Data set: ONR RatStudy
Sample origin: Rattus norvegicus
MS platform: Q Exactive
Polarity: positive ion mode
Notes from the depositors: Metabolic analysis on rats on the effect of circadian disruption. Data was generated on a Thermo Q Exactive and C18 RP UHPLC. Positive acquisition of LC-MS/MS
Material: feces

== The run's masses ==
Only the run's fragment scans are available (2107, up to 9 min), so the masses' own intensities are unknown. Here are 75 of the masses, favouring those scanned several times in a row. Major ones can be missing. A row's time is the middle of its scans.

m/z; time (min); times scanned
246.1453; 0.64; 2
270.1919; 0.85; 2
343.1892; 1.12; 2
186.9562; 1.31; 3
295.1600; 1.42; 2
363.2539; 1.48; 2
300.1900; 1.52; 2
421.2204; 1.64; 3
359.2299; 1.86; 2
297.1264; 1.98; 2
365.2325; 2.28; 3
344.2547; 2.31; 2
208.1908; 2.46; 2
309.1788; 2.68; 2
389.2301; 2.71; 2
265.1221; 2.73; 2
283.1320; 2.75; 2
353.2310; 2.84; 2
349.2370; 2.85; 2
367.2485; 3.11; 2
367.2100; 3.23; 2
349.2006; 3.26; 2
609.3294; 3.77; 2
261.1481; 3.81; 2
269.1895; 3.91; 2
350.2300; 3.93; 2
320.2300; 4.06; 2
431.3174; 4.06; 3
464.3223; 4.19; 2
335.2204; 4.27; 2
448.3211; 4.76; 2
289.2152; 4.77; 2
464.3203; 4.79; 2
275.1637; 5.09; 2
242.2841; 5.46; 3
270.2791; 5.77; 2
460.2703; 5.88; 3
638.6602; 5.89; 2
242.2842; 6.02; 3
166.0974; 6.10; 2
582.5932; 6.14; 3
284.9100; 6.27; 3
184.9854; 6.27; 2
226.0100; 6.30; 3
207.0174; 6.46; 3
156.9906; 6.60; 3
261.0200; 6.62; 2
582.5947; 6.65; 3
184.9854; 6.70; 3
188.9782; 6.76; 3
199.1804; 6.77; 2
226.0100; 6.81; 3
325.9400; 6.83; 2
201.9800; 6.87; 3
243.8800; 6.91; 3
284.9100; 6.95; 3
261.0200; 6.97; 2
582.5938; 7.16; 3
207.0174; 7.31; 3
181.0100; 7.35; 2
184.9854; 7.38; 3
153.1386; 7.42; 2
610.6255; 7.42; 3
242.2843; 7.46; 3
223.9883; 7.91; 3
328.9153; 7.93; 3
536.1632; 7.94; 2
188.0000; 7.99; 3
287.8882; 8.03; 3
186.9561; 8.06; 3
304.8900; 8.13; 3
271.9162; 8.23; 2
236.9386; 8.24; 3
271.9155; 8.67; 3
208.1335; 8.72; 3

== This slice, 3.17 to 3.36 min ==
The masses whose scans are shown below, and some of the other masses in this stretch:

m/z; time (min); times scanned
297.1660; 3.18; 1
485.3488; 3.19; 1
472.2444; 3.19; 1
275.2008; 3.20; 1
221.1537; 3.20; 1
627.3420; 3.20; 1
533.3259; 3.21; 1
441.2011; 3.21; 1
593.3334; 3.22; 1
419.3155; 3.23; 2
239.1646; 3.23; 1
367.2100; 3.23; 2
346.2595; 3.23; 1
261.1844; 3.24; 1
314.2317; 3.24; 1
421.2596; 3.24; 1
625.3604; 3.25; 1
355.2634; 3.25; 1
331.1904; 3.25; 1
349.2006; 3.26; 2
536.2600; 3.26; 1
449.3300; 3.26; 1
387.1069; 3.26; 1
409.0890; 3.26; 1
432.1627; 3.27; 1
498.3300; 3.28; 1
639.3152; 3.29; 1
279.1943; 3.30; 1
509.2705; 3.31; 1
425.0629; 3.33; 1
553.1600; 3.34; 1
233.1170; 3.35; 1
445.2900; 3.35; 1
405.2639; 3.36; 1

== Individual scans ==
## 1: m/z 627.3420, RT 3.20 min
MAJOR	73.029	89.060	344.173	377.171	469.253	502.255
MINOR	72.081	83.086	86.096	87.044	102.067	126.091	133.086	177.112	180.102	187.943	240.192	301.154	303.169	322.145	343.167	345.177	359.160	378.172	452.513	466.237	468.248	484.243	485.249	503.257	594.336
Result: Likely formula C33H46N4O8 ([M+H]+, ion C33H47N4O8+). This scan alone may not settle the call.
Fragment ions:
m/z 73.029 C3H5O2+
m/z 86.096 C5H12N+
m/z 87.044 C4H7O2+
m/z 126.091 C7H12NO+
m/z 180.102 C10H14NO2+
m/z 301.154 C17H21N2O3+
m/z 303.169 C17H23N2O3+
m/z 322.145 C20H20NO3+
m/z 345.177 C14H25N4O6+
m/z 359.160 C19H23N2O5+
m/z 377.171 C19H25N2O6+
m/z 468.248 C26H34N3O5+
m/z 469.253 C23H37N2O8+
m/z 484.243 C26H34N3O6+
m/z 502.255 C26H36N3O7+

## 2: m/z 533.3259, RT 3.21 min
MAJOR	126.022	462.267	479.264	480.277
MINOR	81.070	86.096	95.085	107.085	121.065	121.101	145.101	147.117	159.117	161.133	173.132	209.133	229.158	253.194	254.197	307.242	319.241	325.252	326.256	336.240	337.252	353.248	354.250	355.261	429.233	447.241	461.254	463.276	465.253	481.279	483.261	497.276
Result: [M+NH4]+ of C26H45NO7S; probably taurohyocholic acid, CC(CCC(=O)NCCS(=O)(=O)O)C1CCC2C3C(O)C(O)C4CC(O)CCC4(C)C3CCC12C or a near isomer. Class: Steroids and steroid derivatives.
Fragment ions:
m/z 81.070 C6H9+
m/z 86.096 C5H12N+
m/z 95.085 C7H11+
m/z 107.085 C8H11+
m/z 121.065 C8H9O+
m/z 121.101 C9H13+
m/z 126.022 C2H8NO3S+
m/z 145.101 C11H13+
m/z 147.117 C11H15+
m/z 159.117 C12H15+
m/z 161.133 C12H17+
m/z 173.132 C13H17+
m/z 229.158 C16H21O+
m/z 253.194 C19H25+
m/z 325.252 C23H33O+
m/z 336.240 C16H34NO6+
m/z 354.250 C16H36NO7+
m/z 447.241 C22H39O7S+ (loss of C4H10N2)
m/z 461.254 C23H41O7S+ (loss of C3H8N2)
m/z 462.267 C26H40NO4S+
m/z 480.277 C26H42NO5S+ (loss of 2 H2O + NH3)
Chance of each structure for C26H45NO7S [M+NH4]+:
taurohyocholic acid, CC(CCC(=O)NCCS(=O)(=O)O)C1CCC2C3C(O)C(O)C4CC(O)CCC4(C)C3CCC12C: 32%
CC(CCC(=O)NCCS(=O)(=O)O)C1CCC2C3(O)CCC4CC(O)CCC4(C)C3CC(O)C12C: 12%
Taurocholic acid, CC(CCC(=O)NCCS(=O)(=O)O)C1CCC2C3C(O)CC4CC(O)CCC4(C)C3CC(O)C12C: 4%
CC(CCC(=O)NCCS(=O)(=O)O)C1CCC2(O)C3C(O)CC4CC(O)CCC4(C)C3CCC12C: 4%
none of these: 48%

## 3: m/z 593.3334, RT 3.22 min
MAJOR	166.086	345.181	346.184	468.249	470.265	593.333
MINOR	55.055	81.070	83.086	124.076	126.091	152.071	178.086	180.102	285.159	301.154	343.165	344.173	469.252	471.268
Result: [M+H]+ of C33H44N4O6; best candidate, uncertain: Urobilinogen, CCC1=C(C)C(Cc2[nH]c(Cc3[nH]c(CC4NC(=O)C(C)=C4CC)c(C)c3CCC(=O)O)c(CCC(=O)O)c2C)NC1=O.
Fragment ions:
m/z 55.055 C4H7+
m/z 81.070 C6H9+
m/z 83.086 C6H11+
m/z 124.076 C7H10NO+
m/z 126.091 C7H12NO+
m/z 166.086 C9H12NO2+
m/z 178.086 C10H12NO2+
m/z 180.102 C10H14NO2+
m/z 285.159 C17H21N2O2+
m/z 301.154 C17H21N2O3+
m/z 343.165 C19H23N2O4+
m/z 344.173 C19H24N2O4+•
m/z 345.181 C19H25N2O4+
m/z 468.249 C26H34N3O5+
m/z 470.265 C26H36N3O5+
m/z 593.333 precursor
Chance of each structure for C33H44N4O6 [M+H]+:
Urobilinogen, CCC1=C(C)C(Cc2[nH]c(Cc3[nH]c(CC4NC(=O)C(C)=C4CC)c(C)c3CCC(=O)O)c(CCC(=O)O)c2C)NC1=O: 54%
none of these: 46%

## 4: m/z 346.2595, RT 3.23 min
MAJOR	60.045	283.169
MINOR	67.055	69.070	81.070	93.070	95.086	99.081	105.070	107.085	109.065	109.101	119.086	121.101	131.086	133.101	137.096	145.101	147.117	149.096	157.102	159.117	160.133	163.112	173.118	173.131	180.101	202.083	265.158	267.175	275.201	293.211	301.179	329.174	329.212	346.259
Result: Ion formula probably C18H36NO5+. This scan alone may not settle the call.
Fragment ions:
m/z 60.045 C2H6NO+
m/z 67.055 C5H7+
m/z 69.070 C5H9+
m/z 81.070 C6H9+
m/z 93.070 C7H9+
m/z 95.086 C7H11+
m/z 99.081 C6H11O+
m/z 105.070 C8H9+
m/z 107.085 C8H11+
m/z 109.065 C7H9O+
m/z 109.101 C8H13+
m/z 119.086 C9H11+
m/z 121.101 C9H13+
m/z 131.086 C10H11+
m/z 133.101 C10H13+
m/z 145.101 C11H13+
m/z 147.117 C11H15+
m/z 149.096 C10H13O+
m/z 157.102 C12H13+
m/z 159.117 C12H15+
m/z 160.133 C8H18NO2+
m/z 173.118 C9H17O3+
m/z 180.101 C10H14NO2+
m/z 275.201 C18H27O2+
m/z 293.211 C18H29O3+ (loss of 2 H2O + NH3)
m/z 346.259 precursor

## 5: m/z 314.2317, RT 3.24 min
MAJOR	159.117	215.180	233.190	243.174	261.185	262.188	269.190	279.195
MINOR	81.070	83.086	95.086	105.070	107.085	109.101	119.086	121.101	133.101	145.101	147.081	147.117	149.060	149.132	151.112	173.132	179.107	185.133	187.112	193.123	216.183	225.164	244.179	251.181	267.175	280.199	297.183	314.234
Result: Likely formula C17H28O4 ([M+NH4]+, ion C17H32NO4+).
Fragment ions:
m/z 81.070 C6H9+
m/z 83.086 C6H11+
m/z 95.086 C7H11+
m/z 105.070 C8H9+
m/z 107.085 C8H11+
m/z 109.101 C8H13+
m/z 119.086 C9H11+
m/z 121.101 C9H13+
m/z 133.101 C10H13+
m/z 145.101 C11H13+
m/z 147.081 C10H11O+
m/z 147.117 C11H15+
m/z 149.060 C9H9O2+
m/z 149.132 C11H17+
m/z 151.112 C10H15O+
m/z 159.117 C12H15+
m/z 185.133 C14H17+
m/z 215.180 C16H23+
m/z 225.164 C17H21+
m/z 233.190 C16H25O+
m/z 243.174 C17H23O+
m/z 261.185 C17H25O2+ (loss of 2 H2O + NH3)
m/z 279.195 C17H27O3+ (loss of H2O + NH3)
m/z 314.234 precursor

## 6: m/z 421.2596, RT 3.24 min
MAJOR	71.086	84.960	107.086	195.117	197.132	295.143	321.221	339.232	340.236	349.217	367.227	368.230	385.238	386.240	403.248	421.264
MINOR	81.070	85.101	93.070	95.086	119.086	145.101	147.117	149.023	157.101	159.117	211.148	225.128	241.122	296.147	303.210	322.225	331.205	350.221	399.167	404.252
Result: Likely formula C24H36O6 ([M+H]+, ion C24H37O6+).
Fragment ions:
m/z 71.086 C5H11+
m/z 81.070 C6H9+
m/z 85.101 C6H13+
m/z 93.070 C7H9+
m/z 95.086 C7H11+
m/z 107.086 C8H11+
m/z 119.086 C9H11+
m/z 145.101 C11H13+
m/z 147.117 C11H15+
m/z 149.023 C8H5O3+
m/z 157.101 C12H13+
m/z 159.117 C12H15+
m/z 195.117 C15H15+
m/z 197.132 C15H17+
m/z 211.148 C16H19+
m/z 225.128 C16H17O+
m/z 303.210 C23H27+
m/z 321.221 C23H29O+
m/z 331.205 C24H27O+
m/z 339.232 C23H31O2+
m/z 349.217 C24H29O2+
m/z 367.227 C24H31O3+ (loss of 3 H2O)
m/z 385.238 C24H33O4+ (loss of 2 H2O)
m/z 403.248 C24H35O5+ (loss of H2O)

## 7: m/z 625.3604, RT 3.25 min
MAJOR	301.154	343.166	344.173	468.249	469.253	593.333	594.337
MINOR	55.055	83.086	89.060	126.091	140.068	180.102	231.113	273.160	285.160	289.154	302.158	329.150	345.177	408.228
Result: Likely formula C34H48N4O7 ([M+H]+, ion C34H49N4O7+). Class: Tetrapyrroles and derivatives.
Fragment ions:
m/z 55.055 C4H7+
m/z 83.086 C6H11+
m/z 126.091 C7H12NO+
m/z 180.102 C10H14NO2+
m/z 231.113 C13H15N2O2+
m/z 285.160 C17H21N2O2+
m/z 289.154 C16H21N2O3+
m/z 301.154 C17H21N2O3+
m/z 329.150 C18H21N2O4+
m/z 343.166 C19H23N2O4+
m/z 344.173 C19H24N2O4+•
m/z 468.249 C26H34N3O5+
m/z 593.333 C33H45N4O6+ (loss of CH4O)

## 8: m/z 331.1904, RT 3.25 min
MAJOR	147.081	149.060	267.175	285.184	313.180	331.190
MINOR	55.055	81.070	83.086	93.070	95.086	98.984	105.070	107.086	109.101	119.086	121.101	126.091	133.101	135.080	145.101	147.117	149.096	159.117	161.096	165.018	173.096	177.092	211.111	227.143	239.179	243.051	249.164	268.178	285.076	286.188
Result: The ion is C20H27O4+.
Fragment ions:
m/z 55.055 C4H7+
m/z 81.070 C6H9+
m/z 83.086 C6H11+
m/z 93.070 C7H9+
m/z 95.086 C7H11+
m/z 105.070 C8H9+
m/z 107.086 C8H11+
m/z 109.101 C8H13+
m/z 119.086 C9H11+
m/z 121.101 C9H13+
m/z 133.101 C10H13+
m/z 135.080 C9H11O+
m/z 145.101 C11H13+
m/z 147.081 C10H11O+
m/z 147.117 C11H15+
m/z 149.060 C9H9O2+
m/z 149.096 C10H13O+
m/z 159.117 C12H15+
m/z 161.096 C11H13O+
m/z 165.018 C8H5O4+
m/z 173.096 C12H13O+
m/z 177.092 C11H13O2+
m/z 211.111 C15H15O+
m/z 227.143 C16H19O+
m/z 239.179 C18H23+ (loss of C2H4O4)
m/z 249.164 C19H21+
m/z 267.175 C19H23O+ (loss of CH2O2 + H2O)
m/z 285.184 C19H25O2+ (loss of CH2O2)
m/z 313.180 C20H25O3+ (loss of H2O)
m/z 331.190 precursor

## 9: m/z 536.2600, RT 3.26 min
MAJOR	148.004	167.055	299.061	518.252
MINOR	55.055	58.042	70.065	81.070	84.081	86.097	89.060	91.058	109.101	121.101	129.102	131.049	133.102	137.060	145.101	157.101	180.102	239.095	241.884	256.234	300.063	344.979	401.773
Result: Likely siloxane background ion.

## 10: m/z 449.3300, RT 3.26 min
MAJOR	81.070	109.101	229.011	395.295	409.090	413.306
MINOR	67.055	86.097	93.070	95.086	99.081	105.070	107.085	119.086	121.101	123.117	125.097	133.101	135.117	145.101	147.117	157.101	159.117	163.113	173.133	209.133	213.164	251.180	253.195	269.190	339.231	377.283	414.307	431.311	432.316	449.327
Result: Small ions: 145.101 C11H13+, 125.097 C8H13O+, 123.117 C9H15+, 121.101 C9H13+, 119.086 C9H11+, 109.101 C8H13+, 107.085 C8H11+, 105.070 C8H9+, 95.086 C7H11+, 93.070 C7H9+, 86.097 C5H12N+, 81.070 C6H9+. Commonly read as 86.097 (leucine or isoleucine immonium), though other structures fit. No formula scored well. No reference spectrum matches.

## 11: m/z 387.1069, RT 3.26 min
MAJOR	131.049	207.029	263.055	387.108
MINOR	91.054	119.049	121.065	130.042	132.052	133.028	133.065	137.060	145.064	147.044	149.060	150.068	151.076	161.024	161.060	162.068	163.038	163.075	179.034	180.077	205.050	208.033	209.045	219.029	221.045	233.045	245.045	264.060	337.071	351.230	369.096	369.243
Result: Level 3: C20H18O8 | [M+H]+ | Cleomiscosin A or isomer | COc1cc(C2Oc3c(OC)cc4ccc(=O)oc4c3OC2CO)ccc1O.
Fragment ions:
m/z 119.049 C8H7O+
m/z 121.065 C8H9O+
m/z 131.049 C9H7O+
m/z 133.065 C9H9O+
m/z 137.060 C8H9O2+
m/z 145.064 C10H9O+
m/z 147.044 C9H7O2+
m/z 149.060 C9H9O2+
m/z 150.068 C9H10O2+•
m/z 151.076 C9H11O2+
m/z 161.024 C9H5O3+
m/z 161.060 C10H9O2+
m/z 162.068 C10H10O2+•
m/z 163.038 C9H7O3+
m/z 163.075 C10H11O2+
m/z 179.034 C9H7O4+
m/z 207.029 C10H7O5+
m/z 209.045 C10H9O5+
m/z 221.045 C11H9O5+
m/z 233.045 C12H9O5+
m/z 263.055 C13H11O6+
m/z 337.071 C19H13O6+
m/z 369.096 C20H17O7+ (loss of H2O)
m/z 387.108 precursor

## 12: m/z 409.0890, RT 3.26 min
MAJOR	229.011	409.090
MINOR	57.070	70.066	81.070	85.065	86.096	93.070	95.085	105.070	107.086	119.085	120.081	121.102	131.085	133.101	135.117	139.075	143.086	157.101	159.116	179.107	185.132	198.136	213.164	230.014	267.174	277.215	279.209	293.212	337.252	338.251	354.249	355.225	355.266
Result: Comes out with scan 11, and together they fit one molecule, C20H18O8, as [M+H]+ there and [M+Na]+ here. So this ion is probably C20H18NaO8+.
Fragment ions:
m/z 81.070 C6H9+
m/z 85.065 C5H9O+
m/z 93.070 C7H9+
m/z 95.085 C7H11+
m/z 105.070 C8H9+
m/z 107.086 C8H11+
m/z 119.085 C9H11+
m/z 121.102 C9H13+
m/z 131.085 C10H11+
m/z 139.075 C8H11O2+
m/z 143.086 C11H11+
m/z 157.101 C12H13+
m/z 159.116 C12H15+
m/z 229.011 C10H6NaO5+
m/z 409.090 precursor
Chance of each structure for C20H18O8 [M+Na]+:
Cleomiscosin A, COc1cc(C2Oc3c(OC)cc4ccc(=O)oc4c3OC2CO)ccc1O: 15%
COc1cc(C2Oc3c(c(OC)cc4ccc(=O)oc34)OC2OC)ccc1O: 6%
Cleomiscosin B, COc1cc(C2Oc3c(c(OC)cc4ccc(=O)oc34)OC2CO)ccc1O: 5%
none of these: 74%

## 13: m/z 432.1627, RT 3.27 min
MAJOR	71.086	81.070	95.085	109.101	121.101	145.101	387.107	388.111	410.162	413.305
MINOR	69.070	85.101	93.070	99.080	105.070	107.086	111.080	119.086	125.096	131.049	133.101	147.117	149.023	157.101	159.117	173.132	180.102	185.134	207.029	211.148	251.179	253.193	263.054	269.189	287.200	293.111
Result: Likely formula C22H22O8 ([M+NH4]+, ion C22H26NO8+). This scan alone may not settle the call.
Fragment ions:
m/z 69.070 C5H9+
m/z 71.086 C5H11+
m/z 81.070 C6H9+
m/z 85.101 C6H13+
m/z 93.070 C7H9+
m/z 95.085 C7H11+
m/z 99.080 C6H11O+
m/z 105.070 C8H9+
m/z 107.086 C8H11+
m/z 109.101 C8H13+
m/z 111.080 C7H11O+
m/z 119.086 C9H11+
m/z 121.101 C9H13+
m/z 125.096 C8H13O+
m/z 131.049 C9H7O+
m/z 133.101 C10H13+
m/z 145.101 C11H13+
m/z 147.117 C11H15+
m/z 149.023 C8H5O3+
m/z 157.101 C12H13+
m/z 159.117 C12H15+
m/z 173.132 C13H17+
m/z 180.102 C10H14NO2+
m/z 185.134 C14H17+
m/z 207.029 C10H7O5+
m/z 211.148 C16H19+
m/z 251.179 C19H23+
m/z 263.054 C13H11O6+
m/z 269.189 C19H25O+
m/z 387.107 C20H19O8+ (loss of C2H7N)

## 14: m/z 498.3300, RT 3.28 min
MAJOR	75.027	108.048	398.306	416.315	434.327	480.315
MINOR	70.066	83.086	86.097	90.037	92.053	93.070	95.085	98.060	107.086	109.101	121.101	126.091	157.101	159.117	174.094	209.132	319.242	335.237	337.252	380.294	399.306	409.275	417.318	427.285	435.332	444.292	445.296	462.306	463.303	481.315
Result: Small ions: 159.117 C12H15+, 121.101 C9H13+, 109.101 C8H13+, 107.086 C8H11+, 95.085 C7H11+, 86.097 C5H12N+, 70.066 C4H8N+. No formula scored well. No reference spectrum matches.

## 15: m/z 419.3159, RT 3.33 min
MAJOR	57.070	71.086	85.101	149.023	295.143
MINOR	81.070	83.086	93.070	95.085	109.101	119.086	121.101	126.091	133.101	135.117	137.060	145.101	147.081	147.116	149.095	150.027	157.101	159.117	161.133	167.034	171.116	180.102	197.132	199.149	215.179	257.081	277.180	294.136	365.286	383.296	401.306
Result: Likely formula C26H42O4 ([M+H]+, ion C26H43O4+).
Fragment ions:
m/z 57.070 C4H9+
m/z 71.086 C5H11+
m/z 81.070 C6H9+
m/z 83.086 C6H11+
m/z 85.101 C6H13+
m/z 93.070 C7H9+
m/z 95.085 C7H11+
m/z 109.101 C8H13+
m/z 119.086 C9H11+
m/z 121.101 C9H13+
m/z 133.101 C10H13+
m/z 135.117 C10H15+
m/z 137.060 C8H9O2+
m/z 145.101 C11H13+
m/z 147.081 C10H11O+
m/z 147.116 C11H15+
m/z 149.023 C8H5O3+
m/z 149.095 C10H13O+
m/z 157.101 C12H13+
m/z 159.117 C12H15+
m/z 161.133 C12H17+
m/z 167.034 C8H7O4+
m/z 171.116 C13H15+
m/z 197.132 C15H17+
m/z 199.149 C15H19+
m/z 215.179 C16H23+
m/z 277.180 C17H25O3+
m/z 365.286 C26H37O+ (loss of 3 H2O)
m/z 383.296 C26H39O2+ (loss of 2 H2O)
m/z 401.306 C26H41O3+ (loss of H2O)

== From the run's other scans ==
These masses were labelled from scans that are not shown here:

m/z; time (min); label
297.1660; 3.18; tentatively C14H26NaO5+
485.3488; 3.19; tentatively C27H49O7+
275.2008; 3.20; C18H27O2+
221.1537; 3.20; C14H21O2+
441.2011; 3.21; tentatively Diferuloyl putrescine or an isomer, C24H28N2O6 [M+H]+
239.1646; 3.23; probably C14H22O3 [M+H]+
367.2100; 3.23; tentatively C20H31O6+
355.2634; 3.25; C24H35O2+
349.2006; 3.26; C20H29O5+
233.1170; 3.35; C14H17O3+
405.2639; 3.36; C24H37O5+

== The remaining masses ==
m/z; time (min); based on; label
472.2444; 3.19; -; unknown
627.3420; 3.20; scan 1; probably C33H46N4O8 [M+H]+
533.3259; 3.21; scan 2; likely taurohyocholic acid or an isomer, C26H45NO7S [M+NH4]+
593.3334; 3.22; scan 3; tentatively Urobilinogen, C33H44N4O6 [M+H]+
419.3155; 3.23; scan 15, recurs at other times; probably C26H42O4 [M+H]+ (perhaps background, or a peak's tail)
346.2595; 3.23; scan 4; tentatively C18H36NO5+
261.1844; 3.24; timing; probably [M+H-2H2O]+ of the molecule that gives 314.2317 (C17H28O4)
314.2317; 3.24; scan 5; probably C17H28O4 [M+NH4]+
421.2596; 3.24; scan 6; probably C24H36O6 [M+H]+
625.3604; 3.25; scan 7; probably C34H48N4O7 [M+H]+
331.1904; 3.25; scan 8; C20H27O4+
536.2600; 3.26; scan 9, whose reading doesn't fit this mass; unknown
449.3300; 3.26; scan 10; unknown
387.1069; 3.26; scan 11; tentatively Cleomiscosin A or an isomer, C20H18O8 [M+H]+
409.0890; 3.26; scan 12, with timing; probably [M+Na]+ of the molecule that gives 387.1069 (tentatively Cleomiscosin A or an isomer)
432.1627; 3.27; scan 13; probably C22H22O8 [M+NH4]+
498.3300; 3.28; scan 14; unknown
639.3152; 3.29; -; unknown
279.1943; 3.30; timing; probably [M+H-H2O]+ of the molecule that gives 314.2317 (C17H28O4)
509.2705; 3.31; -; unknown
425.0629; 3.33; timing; probably [M+K]+ of the molecule that gives 387.1069 (tentatively Cleomiscosin A or an isomer)
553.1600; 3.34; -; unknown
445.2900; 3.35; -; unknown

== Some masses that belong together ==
- At 3.24 min, 3 masses probably come from one molecule, C17H28O4: 314.2317 [M+NH4]+, 279.1943 [M+H-H2O]+ and 261.1844 [M+H-2H2O]+.
- At 3.26 min, 3 masses probably come from one molecule, tentatively Cleomiscosin A or an isomer (C20H18O8): 387.1069 [M+H]+, 409.0890 [M+Na]+ and 425.0629 [M+K]+.